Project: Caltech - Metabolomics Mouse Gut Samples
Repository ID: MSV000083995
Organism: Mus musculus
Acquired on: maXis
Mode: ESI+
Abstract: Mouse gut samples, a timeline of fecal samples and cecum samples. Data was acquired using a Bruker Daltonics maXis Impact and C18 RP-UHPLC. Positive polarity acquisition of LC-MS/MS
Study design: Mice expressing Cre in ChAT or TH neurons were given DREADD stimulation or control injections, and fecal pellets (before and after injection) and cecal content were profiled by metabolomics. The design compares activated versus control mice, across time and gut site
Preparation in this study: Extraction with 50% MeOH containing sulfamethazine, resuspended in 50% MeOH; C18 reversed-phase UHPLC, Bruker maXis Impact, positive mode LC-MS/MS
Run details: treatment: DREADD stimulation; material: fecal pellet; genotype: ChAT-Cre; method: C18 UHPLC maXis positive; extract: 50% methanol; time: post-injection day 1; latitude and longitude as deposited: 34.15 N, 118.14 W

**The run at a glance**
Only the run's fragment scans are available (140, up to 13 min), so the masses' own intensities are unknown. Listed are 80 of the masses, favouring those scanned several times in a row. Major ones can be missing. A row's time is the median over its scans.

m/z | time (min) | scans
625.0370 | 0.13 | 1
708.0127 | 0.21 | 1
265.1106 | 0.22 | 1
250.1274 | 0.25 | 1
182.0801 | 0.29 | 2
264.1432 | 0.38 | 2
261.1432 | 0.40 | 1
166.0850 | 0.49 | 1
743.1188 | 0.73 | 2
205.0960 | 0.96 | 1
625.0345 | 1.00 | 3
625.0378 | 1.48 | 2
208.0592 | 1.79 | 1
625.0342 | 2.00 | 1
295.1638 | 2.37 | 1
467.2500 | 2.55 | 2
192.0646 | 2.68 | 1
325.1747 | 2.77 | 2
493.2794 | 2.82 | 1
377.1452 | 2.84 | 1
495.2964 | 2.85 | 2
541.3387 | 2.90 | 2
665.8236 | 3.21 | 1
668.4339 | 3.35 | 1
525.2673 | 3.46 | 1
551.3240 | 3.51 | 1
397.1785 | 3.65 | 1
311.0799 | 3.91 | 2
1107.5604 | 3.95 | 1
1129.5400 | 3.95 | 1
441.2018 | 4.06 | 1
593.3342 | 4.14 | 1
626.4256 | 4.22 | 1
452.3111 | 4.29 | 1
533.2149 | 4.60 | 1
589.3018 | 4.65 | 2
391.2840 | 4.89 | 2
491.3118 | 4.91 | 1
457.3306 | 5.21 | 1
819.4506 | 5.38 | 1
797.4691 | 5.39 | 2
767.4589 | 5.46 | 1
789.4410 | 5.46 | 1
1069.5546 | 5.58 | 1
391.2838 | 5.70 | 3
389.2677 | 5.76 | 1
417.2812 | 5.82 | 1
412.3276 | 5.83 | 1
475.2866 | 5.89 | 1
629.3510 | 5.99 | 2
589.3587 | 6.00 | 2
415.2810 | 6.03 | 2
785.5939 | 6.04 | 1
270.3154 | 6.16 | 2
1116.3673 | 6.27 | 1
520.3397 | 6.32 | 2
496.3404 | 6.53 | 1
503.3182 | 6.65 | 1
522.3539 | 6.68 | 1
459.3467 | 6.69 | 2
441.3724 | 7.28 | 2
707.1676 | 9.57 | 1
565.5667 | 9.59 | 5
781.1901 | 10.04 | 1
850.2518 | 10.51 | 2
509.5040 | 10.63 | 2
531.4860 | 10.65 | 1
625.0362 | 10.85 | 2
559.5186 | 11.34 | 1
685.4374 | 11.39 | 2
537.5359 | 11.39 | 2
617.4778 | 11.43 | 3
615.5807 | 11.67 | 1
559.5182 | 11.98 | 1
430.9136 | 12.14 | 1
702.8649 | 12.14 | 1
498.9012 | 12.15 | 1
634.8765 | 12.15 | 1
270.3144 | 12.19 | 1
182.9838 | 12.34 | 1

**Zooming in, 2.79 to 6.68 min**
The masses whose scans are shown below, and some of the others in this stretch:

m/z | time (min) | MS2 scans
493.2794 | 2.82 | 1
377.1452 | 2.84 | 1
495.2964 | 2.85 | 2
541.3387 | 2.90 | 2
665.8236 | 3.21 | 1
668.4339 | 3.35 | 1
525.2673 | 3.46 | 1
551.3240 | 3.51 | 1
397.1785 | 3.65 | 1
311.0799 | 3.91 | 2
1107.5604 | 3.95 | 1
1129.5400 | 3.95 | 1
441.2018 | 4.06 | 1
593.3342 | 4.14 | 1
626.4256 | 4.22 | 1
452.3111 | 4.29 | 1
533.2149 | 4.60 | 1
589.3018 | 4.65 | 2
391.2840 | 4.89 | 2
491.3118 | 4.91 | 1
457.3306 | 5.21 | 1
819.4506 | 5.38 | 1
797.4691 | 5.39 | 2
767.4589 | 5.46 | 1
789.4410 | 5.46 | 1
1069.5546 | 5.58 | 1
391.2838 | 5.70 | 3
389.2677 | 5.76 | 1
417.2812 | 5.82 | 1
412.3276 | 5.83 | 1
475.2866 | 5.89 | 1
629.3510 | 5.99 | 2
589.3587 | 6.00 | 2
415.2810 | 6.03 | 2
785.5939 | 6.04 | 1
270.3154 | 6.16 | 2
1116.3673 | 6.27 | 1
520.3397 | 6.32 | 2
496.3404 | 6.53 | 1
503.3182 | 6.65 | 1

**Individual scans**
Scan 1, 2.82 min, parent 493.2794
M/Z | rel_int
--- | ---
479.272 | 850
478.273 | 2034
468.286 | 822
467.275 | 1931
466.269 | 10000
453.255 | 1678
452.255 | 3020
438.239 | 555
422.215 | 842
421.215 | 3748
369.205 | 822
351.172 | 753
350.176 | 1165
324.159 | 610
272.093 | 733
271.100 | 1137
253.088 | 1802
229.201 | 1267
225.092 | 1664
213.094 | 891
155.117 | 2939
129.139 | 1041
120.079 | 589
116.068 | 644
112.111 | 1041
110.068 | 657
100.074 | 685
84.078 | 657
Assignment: Ion formula probably C28H37N4O4+. This spectrum alone may not be enough to confirm it.
Peak assignments: 112.111 C7H14N+ | 120.079 C8H10N+ | 129.139 C7H17N2+ | 155.117 C8H15N2O+ | 229.201 C11H25N4O+ | 324.159 C20H22NO3+ | 351.172 C26H23O+ | 369.205 C23H29O4+ | 452.255 C26H34N3O4+ | 466.269 C27H36N3O4+

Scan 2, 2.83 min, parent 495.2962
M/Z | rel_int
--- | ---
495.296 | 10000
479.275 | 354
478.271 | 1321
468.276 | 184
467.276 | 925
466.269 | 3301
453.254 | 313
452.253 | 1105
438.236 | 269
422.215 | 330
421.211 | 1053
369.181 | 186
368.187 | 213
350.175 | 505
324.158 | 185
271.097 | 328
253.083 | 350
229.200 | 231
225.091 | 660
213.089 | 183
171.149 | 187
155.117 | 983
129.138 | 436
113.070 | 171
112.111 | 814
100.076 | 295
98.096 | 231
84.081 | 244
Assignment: C28H39N4O4+; most likely C28H38N4O4 as [M+H]+. No structure assigned.
Peak assignments: 84.081 C5H10N+ | 98.096 C6H12N+ | 100.076 C5H10NO+ | 112.111 C7H14N+ | 113.070 C5H9N2O+ | 129.138 C7H17N2+ | 155.117 C8H15N2O+ | 171.149 C9H19N2O+ | 213.089 C14H13O2+ | 229.200 C11H25N4O+ | 324.158 C20H22NO3+ | 421.211 C25H29N2O4+ | 438.236 C25H32N3O4+ | 452.253 C26H34N3O4+ | 466.269 C27H36N3O4+ | 495.296 precursor
Ranked candidates for C28H38N4O4 [M+H]+: O=C1CC2NCCCNCCCCN(CCCN1)C(=O)CCc1ccc(O)c(c1)Oc1ccc2cc1 (in silico) 17% | not listed 83%

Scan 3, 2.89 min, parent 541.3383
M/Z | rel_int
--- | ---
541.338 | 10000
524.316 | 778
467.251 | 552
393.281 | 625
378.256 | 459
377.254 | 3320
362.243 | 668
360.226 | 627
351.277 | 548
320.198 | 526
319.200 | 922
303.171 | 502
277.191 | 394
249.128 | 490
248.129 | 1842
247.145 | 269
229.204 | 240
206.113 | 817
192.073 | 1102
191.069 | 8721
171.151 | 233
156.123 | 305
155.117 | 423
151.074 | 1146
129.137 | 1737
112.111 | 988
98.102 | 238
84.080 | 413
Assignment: C30H45N4O5+; most likely C30H44N4O5 as [M+H]+. No structure assigned.
Peak assignments: 84.080 C5H10N+ | 112.111 C7H14N+ | 129.137 C7H17N2+ | 151.074 C9H11O2+ | 155.117 C8H15N2O+ | 191.069 C11H11O3+ | 277.191 C16H25N2O2+ | 319.200 C18H27N2O3+ | 320.198 C22H26NO+ | 351.277 C24H35N2+ | 360.226 C20H30N3O3+ | 393.281 C21H37N4O3+ | 467.251 C27H35N2O5+ | 541.338 precursor

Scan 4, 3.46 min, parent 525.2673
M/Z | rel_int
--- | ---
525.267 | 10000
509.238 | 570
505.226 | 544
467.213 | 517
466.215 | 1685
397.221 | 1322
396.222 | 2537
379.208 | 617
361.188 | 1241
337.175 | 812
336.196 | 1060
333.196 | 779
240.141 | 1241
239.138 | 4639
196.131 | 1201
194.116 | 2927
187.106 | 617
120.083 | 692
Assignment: Precursor loses C5H7NO3 to 396.222, C6H10O4 to 379.208.

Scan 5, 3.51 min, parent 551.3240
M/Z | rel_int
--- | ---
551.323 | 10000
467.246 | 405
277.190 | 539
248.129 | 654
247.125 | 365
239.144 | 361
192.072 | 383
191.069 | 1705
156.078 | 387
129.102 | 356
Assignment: C31H43N4O5+; most likely C31H42N4O5 as [M+H]+. No structure assigned. A better scan would help confirm this.
Peak assignments: 129.102 C6H13N2O+ | 191.069 C11H11O3+ | 277.190 C16H25N2O2+ | 551.323 precursor
Ranked candidates for C31H42N4O5 [M+H]+: COc1ccc(C=CC(=O)N2CCCCN(C=O)CCCNC(c3ccccc3)CC(=O)NCCC2)cc1OC (in silico) 12% | not listed 88%

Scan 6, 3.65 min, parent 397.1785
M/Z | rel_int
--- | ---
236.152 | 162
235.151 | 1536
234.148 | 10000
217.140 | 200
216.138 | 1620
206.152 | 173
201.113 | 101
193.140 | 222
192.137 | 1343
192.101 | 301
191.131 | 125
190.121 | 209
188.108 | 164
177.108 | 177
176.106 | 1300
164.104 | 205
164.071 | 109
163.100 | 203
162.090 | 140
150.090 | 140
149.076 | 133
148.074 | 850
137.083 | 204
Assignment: Ion formula probably C19H29N2O5S+.
Peak assignments: 148.074 C9H10NO+ | 176.106 C11H14NO+ | 192.137 C12H18NO+ | 216.138 C14H18NO+ | 234.148 C14H20NO2+

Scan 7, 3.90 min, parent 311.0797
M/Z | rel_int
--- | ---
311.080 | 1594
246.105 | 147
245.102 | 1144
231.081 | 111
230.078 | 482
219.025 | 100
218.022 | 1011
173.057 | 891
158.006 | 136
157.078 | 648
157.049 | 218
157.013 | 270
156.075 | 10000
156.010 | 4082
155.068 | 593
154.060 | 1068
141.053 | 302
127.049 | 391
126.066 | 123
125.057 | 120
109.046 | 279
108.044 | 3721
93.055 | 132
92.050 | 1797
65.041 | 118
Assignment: Likely Sulfadimethoxine, COc1cc(NS(=O)(=O)c2ccc(N)cc2)nc(OC)n1 (C12H14N4O4S, [M+H]+). Class: Benzene and substituted derivatives.
Peak assignments: 92.050 C6H6N+ (piece *c1ccc(N)cc1) | 108.044 C6H6NO+ | 154.060 C6H8N3O2+ (piece *Nc1cc(OC)nc(OC)n1) | 156.010 C6H6NO2S+ (piece *S(=O)(=O)c1ccc(N)cc1) | 156.075 C6H10N3O2+ (piece *Nc1cc(OC)nc(OC)n1) | 218.022 C6H8N3O4S+ (piece *S(=O)(=O)Nc1cc(OC)nc(OC)n1) | 245.102 C12H13N4O2+ | 311.080 precursor
Ranked candidates for C12H14N4O4S [M+H]+: Sulfadimethoxine, COc1cc(NS(=O)(=O)c2ccc(N)cc2)nc(OC)n1 79% | sulphamoprine, COc1cc(OC)nc(NS(=O)(=O)c2ccc(N)cc2)n1 9% | Sulfadoxine, COc1ncnc(NS(=O)(=O)c2ccc(N)cc2)c1OC 5% | not listed 7%

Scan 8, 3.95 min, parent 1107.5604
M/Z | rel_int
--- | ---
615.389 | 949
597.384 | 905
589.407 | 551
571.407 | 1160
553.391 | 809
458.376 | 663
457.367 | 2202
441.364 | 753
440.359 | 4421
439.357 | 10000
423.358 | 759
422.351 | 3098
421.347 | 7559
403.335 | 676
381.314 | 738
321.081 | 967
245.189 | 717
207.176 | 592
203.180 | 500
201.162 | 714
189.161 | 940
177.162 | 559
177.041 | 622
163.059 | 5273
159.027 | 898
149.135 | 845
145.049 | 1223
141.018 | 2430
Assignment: C53H86O24, [M+H]+: CC1(C)CC2C3=CCC4C5(C)CCC(OC6OC(C(=O)O)C(O)C(O)C6OC6OC(CO)C(O)C(O)C6O)C(C)(CO)C5CCC4(C)C3(C)CCC2(C)C(OC2OCC(O)C(OC3OC(CO)C(O)C(O)C3O)C2O)C1O or an isomer (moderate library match). (Lipids and lipid-like molecules > Prenol lipids).
Peak assignments: 141.018 C6H5O4+ | 145.049 C6H9O4+ | 159.027 C6H7O5+ | 163.059 C6H11O5+ | 177.162 C13H21+ | 189.161 C14H21+ | 201.162 C15H21+ | 321.081 C12H17O10+ | 381.314 C27H41O+ | 403.335 C30H43+ | 423.358 C30H47O+ | 439.357 C30H47O2+ | 457.367 C30H49O3+

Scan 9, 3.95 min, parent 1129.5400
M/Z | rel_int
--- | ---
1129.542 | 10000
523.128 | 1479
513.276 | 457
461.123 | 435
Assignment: Elutes with scan 8, and the two masses fit one molecule, C53H86O24, as [M+H]+ there and [M+Na]+ here. The ion is then C53H86NaO24+.

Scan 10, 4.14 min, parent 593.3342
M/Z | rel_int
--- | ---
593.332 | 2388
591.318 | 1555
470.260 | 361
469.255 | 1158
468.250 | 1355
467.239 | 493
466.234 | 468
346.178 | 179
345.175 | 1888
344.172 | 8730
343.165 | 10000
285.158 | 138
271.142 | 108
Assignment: C33H45N4O6+; most likely C33H44N4O6 as [M+H]+. No structure assigned. Class: Tetrapyrroles and derivatives.
Peak assignments: 344.172 C22H22N3O+ | 467.239 C28H35O6+ | 468.250 C31H34NO3+ | 469.255 C28H37O6+ | 593.332 precursor
Ranked candidates for C33H44N4O6 [M+H]+: CCC1=C(C)C(=O)NC1CC1=NC(=Cc2[nH]c(CC3NC(=O)C(CC)C3C)c(C)c2CCC(=O)O)C(CCC(=O)O)=C1C (in silico) 12% | CCC=C(C)C(Cc1[nH]c(C=C2N=C(CC3NC(=O)C(C)=C3CC)C(C)=C2CCC(=O)O)c(CCC(=O)O)c1C)NC=O 4% | not listed 84%

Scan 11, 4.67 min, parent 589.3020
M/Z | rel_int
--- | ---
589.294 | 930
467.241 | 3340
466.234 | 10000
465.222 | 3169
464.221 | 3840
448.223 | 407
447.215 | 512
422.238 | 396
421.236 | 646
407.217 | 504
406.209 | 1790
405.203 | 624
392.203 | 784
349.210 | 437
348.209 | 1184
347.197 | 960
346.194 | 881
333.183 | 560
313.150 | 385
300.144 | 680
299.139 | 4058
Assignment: C33H41N4O6+; most likely C33H40N4O6 as [M+H]+. No structure assigned. Class: Tetrapyrroles and derivatives.
Peak assignments: 333.183 C23H25O2+ | 346.194 C15H28N3O6+ | 348.209 C15H30N3O6+ | 392.203 C21H30NO6+ | 406.209 C24H28N3O3+ | 447.215 C28H31O5+ | 464.221 C31H30NO3+ | 465.222 C28H33O6+ | 589.294 precursor
Ranked candidates for C33H40N4O6 [M+H]+: CC=C1C(=CC2=NC(=Cc3[nH]c(CC4NC(=O)C(CC)=C4C)c(C)c3CCC(=O)O)C(CCC(=O)O)=C2C)NC(=O)C1C (in silico) 13% | not listed 87%

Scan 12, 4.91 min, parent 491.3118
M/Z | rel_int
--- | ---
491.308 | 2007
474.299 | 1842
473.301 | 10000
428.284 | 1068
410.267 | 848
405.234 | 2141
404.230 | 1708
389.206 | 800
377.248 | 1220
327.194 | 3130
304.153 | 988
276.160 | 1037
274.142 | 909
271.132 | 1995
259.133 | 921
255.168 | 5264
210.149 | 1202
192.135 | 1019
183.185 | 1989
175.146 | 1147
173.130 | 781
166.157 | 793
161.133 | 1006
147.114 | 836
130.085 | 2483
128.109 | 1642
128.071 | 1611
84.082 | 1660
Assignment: Ion formula probably C27H43N2O6+. A better scan would help confirm this.
Peak assignments: 128.071 C6H10NO2+ | 130.085 C6H12NO2+ | 147.114 C11H15+ | 161.133 C12H17+ | 166.157 C11H20N+ | 173.130 C13H17+ | 175.146 C13H19+ | 183.185 C11H23N2+ | 192.135 C12H18NO+ | 210.149 C12H20NO2+ | 255.168 C13H23N2O3+ | 271.132 C17H19O3+ | 274.142 C16H20NO3+ | 304.153 C17H22NO4+ | 327.194 C21H27O3+ | 389.206 C21H29N2O5+ | 405.234 C22H33N2O5+ | 410.267 C26H36NO3+ | 473.301 C27H41N2O5+ | 491.308 precursor

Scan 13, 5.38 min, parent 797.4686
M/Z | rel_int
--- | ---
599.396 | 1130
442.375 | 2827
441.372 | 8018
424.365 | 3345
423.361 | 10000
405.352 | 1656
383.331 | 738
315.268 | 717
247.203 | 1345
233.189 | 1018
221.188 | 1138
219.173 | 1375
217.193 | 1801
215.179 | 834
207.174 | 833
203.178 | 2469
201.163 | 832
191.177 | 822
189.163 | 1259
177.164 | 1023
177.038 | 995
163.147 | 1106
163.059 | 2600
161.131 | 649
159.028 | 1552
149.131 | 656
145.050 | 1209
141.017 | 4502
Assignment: [M+H]+ of C42H68O14; a weak lead is Soyasaponin III, CC1(C)CC(O)C2(C)CCC3(C)C(=CCC4C5(C)CCC(OC6OC(C(=O)O)C(O)C(O)C6OC6OC(CO)C(O)C(O)C6O)C(C)(CO)C5CCC43C)C2C1 or something close to it. Class: Prenol lipids.
Peak assignments: 141.017 C6H5O4+ | 145.050 C6H9O4+ | 149.131 C11H17+ | 159.028 C6H7O5+ | 161.131 C12H17+ | 163.059 C6H11O5+ | 163.147 C12H19+ | 177.038 C6H9O6+ | 177.164 C13H21+ | 189.163 C14H21+ | 191.177 C14H23+ | 201.163 C15H21+ | 203.178 C15H23+ | 207.174 C14H23O+ | 215.179 C16H23+ | 217.193 C16H25+ | 219.173 C15H23O+ | 221.188 C15H25O+ | 233.189 C16H25O+ | 247.203 C17H27O+ | 315.268 C22H35O+ | 383.331 C27H43O+ | 405.352 C23H49O5+ | 423.361 C30H47O+ | 441.372 C30H49O2+ | 599.396 C29H59O12+

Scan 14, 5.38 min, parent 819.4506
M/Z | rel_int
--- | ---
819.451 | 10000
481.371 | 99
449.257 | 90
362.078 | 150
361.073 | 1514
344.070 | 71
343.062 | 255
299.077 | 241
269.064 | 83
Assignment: Comes out with scan 13, and the two masses fit one molecule, C42H68O14, as [M+H]+ there and [M+Na]+ here. [M+Na]+ of C42H68O14; a weak lead is Soyasaponin III, CC1(C)CC(O)C2(C)CCC3(C)C(=CCC4C5(C)CCC(OC6OC(C(=O)O)C(O)C(O)C6OC6OC(CO)C(O)C(O)C6O)C(C)(CO)C5CCC43C)C2C1 or something close to it. Class: Prenol lipids.
Peak assignments: 269.064 C12H13O7+ | 299.077 C13H15O8+ | 481.371 C25H53O8+ | 819.451 precursor

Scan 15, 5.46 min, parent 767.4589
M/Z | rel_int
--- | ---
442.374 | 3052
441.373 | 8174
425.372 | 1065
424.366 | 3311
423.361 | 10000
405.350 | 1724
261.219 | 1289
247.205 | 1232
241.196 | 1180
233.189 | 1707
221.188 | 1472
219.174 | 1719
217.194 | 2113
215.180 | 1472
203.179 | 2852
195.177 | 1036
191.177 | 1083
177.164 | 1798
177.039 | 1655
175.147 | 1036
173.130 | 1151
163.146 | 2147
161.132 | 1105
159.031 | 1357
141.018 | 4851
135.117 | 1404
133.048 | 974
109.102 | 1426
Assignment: Likely Soyasaponin IV, CC1(C)CC(O)C2(C)CCC3(C)C(=CCC4C5(C)CCC(OC6OC(C(=O)O)C(O)C(O)C6OC6OCC(O)C(O)C6O)C(C)(CO)C5CCC43C)C2C1 or a close isomer (C41H66O13, [M+H]+).
Peak assignments: 133.048 C5H9O4+ | 135.117 C10H15+ | 141.018 C6H5O4+ | 161.132 C12H17+ | 163.146 C12H19+ | 173.130 C13H17+ | 175.147 C13H19+ | 177.039 C6H9O6+ | 177.164 C13H21+ | 191.177 C14H23+ | 203.179 C15H23+ | 217.194 C16H25+ | 219.174 C15H23O+ | 221.188 C15H25O+ | 233.189 C16H25O+ | 247.205 C17H27O+ | 261.219 C18H29O+ | 405.350 C30H45+ | 423.361 C30H47O+ | 441.373 C30H49O2+
Ranked candidates for C41H66O13 [M+H]+: Soyasaponin IV, CC1(C)CC(O)C2(C)CCC3(C)C(=CCC4C5(C)CCC(OC6OC(C(=O)O)C(O)C(O)C6OC6OCC(O)C(O)C6O)C(C)(CO)C5CCC43C)C2C1 31% | CC1(C)CC(O)C2(C)CCC3(C)C(=CCC4C5(C)CCC(OC6OC(C(=O)O)C(O)C(O)C6OC6OC(CO)C(O)C6O)C(C)(CO)C5CCC43C)C2C1 5% | not listed 64%

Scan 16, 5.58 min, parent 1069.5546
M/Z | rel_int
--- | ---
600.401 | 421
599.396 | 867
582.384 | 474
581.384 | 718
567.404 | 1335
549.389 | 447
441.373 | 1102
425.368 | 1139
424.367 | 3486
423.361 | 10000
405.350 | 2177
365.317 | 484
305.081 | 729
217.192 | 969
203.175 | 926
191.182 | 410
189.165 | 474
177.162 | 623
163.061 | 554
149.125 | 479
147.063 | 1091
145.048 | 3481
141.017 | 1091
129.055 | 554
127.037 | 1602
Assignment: Likely Soyasaponin bg, CC1=C(O)C(=O)CC(OC2CC(C)(C)CC3C4=CCC5C6(C)CCC(OC7OC(C(=O)O)C(O)C(O)C7OC7OC(CO)C(O)C(O)C7OC7OC(C)C(O)C(O)C7O)C(C)(CO)C6CCC5(C)C4(C)CCC23C)O1 or a close isomer (C54H84O21, [M+H]+).
Peak assignments: 127.037 C6H7O3+ | 141.017 C6H5O4+ | 145.048 C6H9O4+ | 147.063 C6H11O4+ | 177.162 C13H21+ | 217.192 C16H25+ | 305.081 C19H13O4+ | 365.317 C27H41+ | 405.350 C30H45+ | 423.361 C30H47O+ | 441.373 C30H49O2+ | 599.396 C29H59O12+

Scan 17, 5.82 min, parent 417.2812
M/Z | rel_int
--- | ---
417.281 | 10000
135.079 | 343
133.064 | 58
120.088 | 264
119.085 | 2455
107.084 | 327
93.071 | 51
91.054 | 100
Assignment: Small ions: 119.085 C9H11+.

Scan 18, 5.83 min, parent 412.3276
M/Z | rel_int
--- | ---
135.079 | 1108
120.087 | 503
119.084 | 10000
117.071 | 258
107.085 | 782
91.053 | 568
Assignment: Tentatively CCCCCCCCOCCOCCOCCOCCOCCOCCO (C20H42O7, [M+NH4]+). Class: Organooxygen compounds.
Peak assignments: 91.053 C7H7+ | 107.085 C8H11+ | 119.084 C9H11+ | 135.079 C9H11O+
Ranked candidates for C20H42O7 [M+NH4]+: CCCCCCCCOCCOCCOCCOCCOCCOCCO 54% | not listed 46%

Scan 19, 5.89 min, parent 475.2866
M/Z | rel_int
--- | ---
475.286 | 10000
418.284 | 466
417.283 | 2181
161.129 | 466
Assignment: Tentatively CCCCCCCCOCCOCCOCCOCCOCCOCCOCC(=O)O (C22H44O9, [M+Na]+).
Peak assignments: 417.283 C22H41O7+ | 475.286 precursor
Ranked candidates for C22H44O9 [M+Na]+: CCCCCCCCOCCOCCOCCOCCOCCOCCOCC(=O)O 62% | not listed 38%

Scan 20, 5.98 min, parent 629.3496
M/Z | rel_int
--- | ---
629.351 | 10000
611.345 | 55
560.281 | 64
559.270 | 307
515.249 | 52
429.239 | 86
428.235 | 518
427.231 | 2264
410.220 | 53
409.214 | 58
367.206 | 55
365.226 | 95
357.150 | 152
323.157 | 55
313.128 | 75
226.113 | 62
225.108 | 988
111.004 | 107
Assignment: Ion formula probably C30H54NaO12+.
Peak assignments: 111.004 C3H4NaO3+ | 225.108 C10H18NaO4+ | 365.226 C19H34NaO5+ | 559.270 C25H44NaO12+ | 629.351 precursor

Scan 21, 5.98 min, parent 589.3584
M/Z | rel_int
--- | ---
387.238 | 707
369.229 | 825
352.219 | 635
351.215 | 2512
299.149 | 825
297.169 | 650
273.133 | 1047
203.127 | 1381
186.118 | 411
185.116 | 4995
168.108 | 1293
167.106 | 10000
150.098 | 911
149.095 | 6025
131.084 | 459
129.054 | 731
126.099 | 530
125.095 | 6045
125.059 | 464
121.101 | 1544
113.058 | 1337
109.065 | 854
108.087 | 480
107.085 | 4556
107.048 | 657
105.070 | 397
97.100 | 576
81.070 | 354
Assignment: Small ions: 121.101 C9H13+, 107.085 C8H11+, 97.100 C7H13+.

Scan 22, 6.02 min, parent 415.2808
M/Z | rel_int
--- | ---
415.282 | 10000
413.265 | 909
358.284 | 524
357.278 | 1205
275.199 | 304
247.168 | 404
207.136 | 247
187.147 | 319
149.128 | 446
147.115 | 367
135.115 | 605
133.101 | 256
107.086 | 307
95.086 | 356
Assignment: Likely Deoxycholic acid, CC(CCC(=O)O)C1CCC2C3CCC4CC(O)CCC4(C)C3CC(O)C12C or a close isomer (C24H40O4, [M+Na]+). Class: Steroids and steroid derivatives.
Peak assignments: 95.086 C7H11+ | 107.086 C8H11+ | 133.101 C10H13+ | 135.115 C10H15+ | 147.115 C11H15+ | 187.147 C14H19+ | 247.168 C16H23O2+ | 275.199 C18H27O2+ | 357.278 C24H37O2+ | 415.282 precursor
Ranked candidates for C24H40O4 [M+Na]+: Deoxycholic acid, CC(CCC(=O)O)C1CCC2C3CCC4CC(O)CCC4(C)C3CC(O)C12C 37% | ChenoDeoxyCholic acid, CC(CCC(=O)O)C1CCC2C3C(O)CC4CC(O)CCC4(C)C3CCC12C 8% | CC(CCC(=O)O)C1CCC2C3CCC4CC(O)CCC4(C)C3C(O)CC12C 6% | 1beta,3alpha-Dihydroxy-5beta-cholan-24-oic Acid, CC(CCC(=O)O)C1CCC2C3CCC4CC(O)CC(O)C4(C)C3CCC12C 4% | Avideoxycholic acid, CC(CCC(=O)O)C1C(O)CC2C3CCC4CC(O)CCC4(C)C3CCC21C 3% | not listed 42%

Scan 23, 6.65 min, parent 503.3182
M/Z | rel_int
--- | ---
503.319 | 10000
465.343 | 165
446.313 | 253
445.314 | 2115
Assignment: Ion formula probably C24H48NaO9+.
Ranked candidates for C24H48O9 [M+Na]+: CCCCCCCCCCOCCOCCOCCOCCOCCOCCOCC(=O)O 43% | not listed 57%

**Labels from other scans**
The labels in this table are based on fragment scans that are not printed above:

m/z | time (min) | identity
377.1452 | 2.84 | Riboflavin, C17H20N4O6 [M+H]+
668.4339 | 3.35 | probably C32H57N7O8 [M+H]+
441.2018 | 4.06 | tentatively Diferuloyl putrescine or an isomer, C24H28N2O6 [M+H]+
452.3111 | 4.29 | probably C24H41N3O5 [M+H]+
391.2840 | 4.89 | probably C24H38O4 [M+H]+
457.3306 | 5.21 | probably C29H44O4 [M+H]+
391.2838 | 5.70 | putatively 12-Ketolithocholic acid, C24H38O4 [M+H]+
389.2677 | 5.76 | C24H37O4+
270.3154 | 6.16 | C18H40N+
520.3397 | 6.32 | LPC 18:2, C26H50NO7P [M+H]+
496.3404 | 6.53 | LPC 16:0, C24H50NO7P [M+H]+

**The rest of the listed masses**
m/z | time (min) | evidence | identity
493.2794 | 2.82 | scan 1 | tentatively C28H37N4O4+
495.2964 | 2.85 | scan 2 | probably C28H38N4O4 [M+H]+
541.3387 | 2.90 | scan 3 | probably C30H44N4O5 [M+H]+
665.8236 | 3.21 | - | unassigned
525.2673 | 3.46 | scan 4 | unassigned
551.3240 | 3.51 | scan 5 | probably C31H42N4O5 [M+H]+
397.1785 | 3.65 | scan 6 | tentatively C19H29N2O5S+
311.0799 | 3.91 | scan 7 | likely Sulfadimethoxine, C12H14N4O4S [M+H]+, often an added standard
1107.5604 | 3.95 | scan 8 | tentatively CC1(C)CC2C3=CCC4C5(C)CCC(OC6OC(C(=O)O)C(O)C(O)C6OC6OC(CO)C(O)C(O)C6O)C(C)(CO)C5CCC4(C)C3(C)CCC2(C)C(OC2OCC(O)C(OC3OC(CO)C(O)C(O)C3O)C2O)C1O or an isomer, C53H86O24 [M+H]+
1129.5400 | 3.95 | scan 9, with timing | probably [M+Na]+ of the molecule that gives 1107.5604 (C53H86O24)
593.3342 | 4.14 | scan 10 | probably C33H44N4O6 [M+H]+
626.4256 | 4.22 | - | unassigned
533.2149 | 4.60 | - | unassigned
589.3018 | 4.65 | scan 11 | probably C33H40N4O6 [M+H]+
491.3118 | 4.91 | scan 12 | tentatively C27H43N2O6+
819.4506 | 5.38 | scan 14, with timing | probably [M+Na]+ of the molecule that gives 797.4691 (tentatively Soyasaponin III or an isomer)
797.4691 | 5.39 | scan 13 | tentatively Soyasaponin III or an isomer, C42H68O14 [M+H]+
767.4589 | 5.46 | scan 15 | likely Soyasaponin IV or an isomer, C41H66O13 [M+H]+
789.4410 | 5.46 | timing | probably [M+Na]+ of the molecule that gives 767.4589 (likely Soyasaponin IV or an isomer)
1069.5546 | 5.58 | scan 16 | likely Soyasaponin bg or an isomer, C54H84O21 [M+H]+
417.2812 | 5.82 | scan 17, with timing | probably [M+Na]+ of the molecule that gives 412.3276 (tentatively CCCCCCCCOCCOCCOCCOCCOCCOCCO), usually a lab contaminant
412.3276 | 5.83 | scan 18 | tentatively CCCCCCCCOCCOCCOCCOCCOCCOCCO, C20H42O7 [M+NH4]+, usually a lab contaminant
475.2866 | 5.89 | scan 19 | tentatively CCCCCCCCOCCOCCOCCOCCOCCOCCOCC(=O)O, C22H44O9 [M+Na]+, usually a lab contaminant
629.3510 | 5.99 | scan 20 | tentatively C30H54NaO12+
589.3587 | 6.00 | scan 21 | unassigned
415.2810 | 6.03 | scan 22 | likely Deoxycholic acid or an isomer, C24H40O4 [M+Na]+
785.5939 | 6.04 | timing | probably [2M+H]+ of the molecule that gives 415.2810 (likely Deoxycholic acid or an isomer)
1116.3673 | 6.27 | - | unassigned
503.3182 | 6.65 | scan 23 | tentatively C24H48NaO9+

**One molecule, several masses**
- At 3.95 min, 2 masses probably come from one molecule, tentatively CC1(C)CC2C3=CCC4C5(C)CCC(OC6OC(C(=O)O)C(O)C(O)C6OC6OC(CO)C(O)C(O)C6O)C(C)(CO)C5CCC4(C)C3(C)CCC2(C)C(OC2OCC(O)C(OC3OC(CO)C(O)C(O)C3O)C2O)C1O or an isomer (C53H86O24): 1107.5604 [M+H]+ and 1129.5400 [M+Na]+.
- At 5.39 min, 2 masses probably come from one molecule, tentatively Soyasaponin III or an isomer (C42H68O14): 797.4691 [M+H]+ and 819.4506 [M+Na]+.
- At 5.46 min, 2 masses probably come from one molecule, likely Soyasaponin IV or an isomer (C41H66O13): 767.4589 [M+H]+ and 789.4410 [M+Na]+.
- At 5.83 min, 2 masses probably come from one molecule, tentatively CCCCCCCCOCCOCCOCCOCCOCCOCCO (C20H42O7), usually a lab contaminant: 412.3276 [M+NH4]+ and 417.2812 [M+Na]+.
- At 6.03 min, 2 masses probably come from one molecule, likely Deoxycholic acid or an isomer (C24H40O4): 415.2810 [M+Na]+ and 785.5939 [2M+H]+.